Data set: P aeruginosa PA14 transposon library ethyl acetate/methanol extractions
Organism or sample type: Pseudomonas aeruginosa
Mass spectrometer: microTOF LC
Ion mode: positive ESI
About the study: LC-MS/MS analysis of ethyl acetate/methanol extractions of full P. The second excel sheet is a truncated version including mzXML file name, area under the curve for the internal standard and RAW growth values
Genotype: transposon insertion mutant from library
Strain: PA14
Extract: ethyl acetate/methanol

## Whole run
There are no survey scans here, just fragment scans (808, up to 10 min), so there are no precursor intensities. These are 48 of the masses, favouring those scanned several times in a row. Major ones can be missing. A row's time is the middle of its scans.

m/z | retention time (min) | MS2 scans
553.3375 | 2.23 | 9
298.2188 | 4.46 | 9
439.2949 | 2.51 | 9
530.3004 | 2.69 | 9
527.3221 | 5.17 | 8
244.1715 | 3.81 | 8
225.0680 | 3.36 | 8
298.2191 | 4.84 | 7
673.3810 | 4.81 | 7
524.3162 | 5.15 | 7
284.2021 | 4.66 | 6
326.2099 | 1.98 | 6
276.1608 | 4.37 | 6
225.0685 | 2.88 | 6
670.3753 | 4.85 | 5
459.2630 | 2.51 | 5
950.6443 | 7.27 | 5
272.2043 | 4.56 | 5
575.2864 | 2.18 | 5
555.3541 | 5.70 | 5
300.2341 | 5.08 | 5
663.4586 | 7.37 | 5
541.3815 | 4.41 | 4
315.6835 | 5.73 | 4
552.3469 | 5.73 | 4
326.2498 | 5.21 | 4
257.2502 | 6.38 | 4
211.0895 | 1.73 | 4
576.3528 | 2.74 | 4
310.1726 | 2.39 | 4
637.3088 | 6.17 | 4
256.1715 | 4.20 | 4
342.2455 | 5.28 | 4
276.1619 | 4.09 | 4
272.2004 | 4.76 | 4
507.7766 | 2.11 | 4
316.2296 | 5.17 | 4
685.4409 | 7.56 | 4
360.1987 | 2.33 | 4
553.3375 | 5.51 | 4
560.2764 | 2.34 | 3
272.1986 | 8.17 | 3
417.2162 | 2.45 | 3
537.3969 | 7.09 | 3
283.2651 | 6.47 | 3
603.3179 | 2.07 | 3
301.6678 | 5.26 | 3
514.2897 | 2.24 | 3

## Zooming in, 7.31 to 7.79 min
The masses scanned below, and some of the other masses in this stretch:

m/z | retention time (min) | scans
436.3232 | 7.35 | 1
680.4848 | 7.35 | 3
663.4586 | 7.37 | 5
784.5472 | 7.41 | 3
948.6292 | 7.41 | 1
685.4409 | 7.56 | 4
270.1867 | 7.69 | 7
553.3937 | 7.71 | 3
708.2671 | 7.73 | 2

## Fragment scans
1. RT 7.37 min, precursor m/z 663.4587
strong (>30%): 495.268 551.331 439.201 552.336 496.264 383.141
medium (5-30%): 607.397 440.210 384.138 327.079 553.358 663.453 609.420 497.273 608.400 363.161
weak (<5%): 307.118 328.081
[M+H]+ of C42H63O4P, probably Tris(2,4-di-tert-butylphenyl)phosphate, CC(C)(C)c1ccc(OP(=O)(Oc2ccc(C(C)(C)C)cc2C(C)(C)C)Oc2ccc(C(C)(C)C)cc2C(C)(C)C)c(C(C)(C)C)c1. (p = 0.83). Likely class: Organic phosphoric acids and derivatives.
Fragment ions:
  383.141 = C22H24O4P+
  439.201 = C26H32O4P+
  495.268 = C30H40O4P+
  551.331 = C34H48O4P+
  607.397 = C38H56O4P+ (C4H8 lost)
  663.453 = precursor
Chance of each structure for C42H63O4P [M+H]+:
  Tris(2,4-di-tert-butylphenyl)phosphate, CC(C)(C)c1ccc(OP(=O)(Oc2ccc(C(C)(C)C)cc2C(C)(C)C)Oc2ccc(C(C)(C)C)cc2C(C)(C)C)c(C(C)(C)C)c1, p=0.83
  none of these, p=0.17

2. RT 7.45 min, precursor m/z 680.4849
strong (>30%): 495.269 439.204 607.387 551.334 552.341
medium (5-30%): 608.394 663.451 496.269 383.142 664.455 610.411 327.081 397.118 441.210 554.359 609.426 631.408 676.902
Comes out with scan 1, and the two masses fit one molecule, C42H63O4P, as [M+H]+ there and [M+NH4]+ here. [M+NH4]+ of C42H63O4P, probably Tris(2,4-di-tert-butylphenyl)phosphate, CC(C)(C)c1ccc(OP(=O)(Oc2ccc(C(C)(C)C)cc2C(C)(C)C)Oc2ccc(C(C)(C)C)cc2C(C)(C)C)c(C(C)(C)C)c1. (p = 0.83).
Fragment ions:
  383.142 = C22H24O4P+
  439.204 = C26H32O4P+
  495.269 = C30H40O4P+
  551.334 = C34H48O4P+
  607.387 = C38H56O4P+ (C4H11N lost)
  663.451 = C42H64O4P+ (NH3 lost)
Chance of each structure for C42H63O4P [M+NH4]+:
  Tris(2,4-di-tert-butylphenyl)phosphate, CC(C)(C)c1ccc(OP(=O)(Oc2ccc(C(C)(C)C)cc2C(C)(C)C)Oc2ccc(C(C)(C)C)cc2C(C)(C)C)c(C(C)(C)C)c1, p=0.83
  none of these, p=0.17

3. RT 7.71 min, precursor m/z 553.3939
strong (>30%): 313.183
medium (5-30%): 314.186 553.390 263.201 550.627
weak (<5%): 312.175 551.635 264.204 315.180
Likely formula C30H58O5S ([M+Na]+, ion C30H58NaO5S+). (p = 0.71).
Chance of each structure for C30H58O5S [M+Na]+:
  Didodecyl 3,3'-sulphinylbispropionate, CCCCCCCCCCCCOC(=O)CC[S+]([O-])CCC(=O)OCCCCCCCCCCCC, p=0.37
  none of these, p=0.63

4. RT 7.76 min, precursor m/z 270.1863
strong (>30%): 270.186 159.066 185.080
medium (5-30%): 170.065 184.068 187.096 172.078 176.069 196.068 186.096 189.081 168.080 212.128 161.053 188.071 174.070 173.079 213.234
Ion formula probably C18H24NO+.

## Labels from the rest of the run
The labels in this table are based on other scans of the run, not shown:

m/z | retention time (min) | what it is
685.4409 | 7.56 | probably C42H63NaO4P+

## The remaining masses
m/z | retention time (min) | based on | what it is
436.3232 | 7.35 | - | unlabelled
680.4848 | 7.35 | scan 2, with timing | probably [M+NH4]+ of the molecule that gives 663.4586 (likely Tris(2,4-di-tert-butylphenyl)phosphate), usually a lab contaminant
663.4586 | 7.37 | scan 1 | likely Tris(2,4-di-tert-butylphenyl)phosphate, C42H63O4P [M+H]+, usually a lab contaminant
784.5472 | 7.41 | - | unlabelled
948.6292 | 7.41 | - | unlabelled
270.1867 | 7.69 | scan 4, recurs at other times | tentatively C18H24NO+ (perhaps background, or a peak's tail)
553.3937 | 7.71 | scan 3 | probably C30H58O5S [M+Na]+
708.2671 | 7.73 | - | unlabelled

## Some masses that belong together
- At 7.37 min, 2 masses probably come from one molecule, likely Tris(2,4-di-tert-butylphenyl)phosphate (C42H63O4P), usually a lab contaminant: 663.4586 [M+H]+ and 680.4848 [M+NH4]+.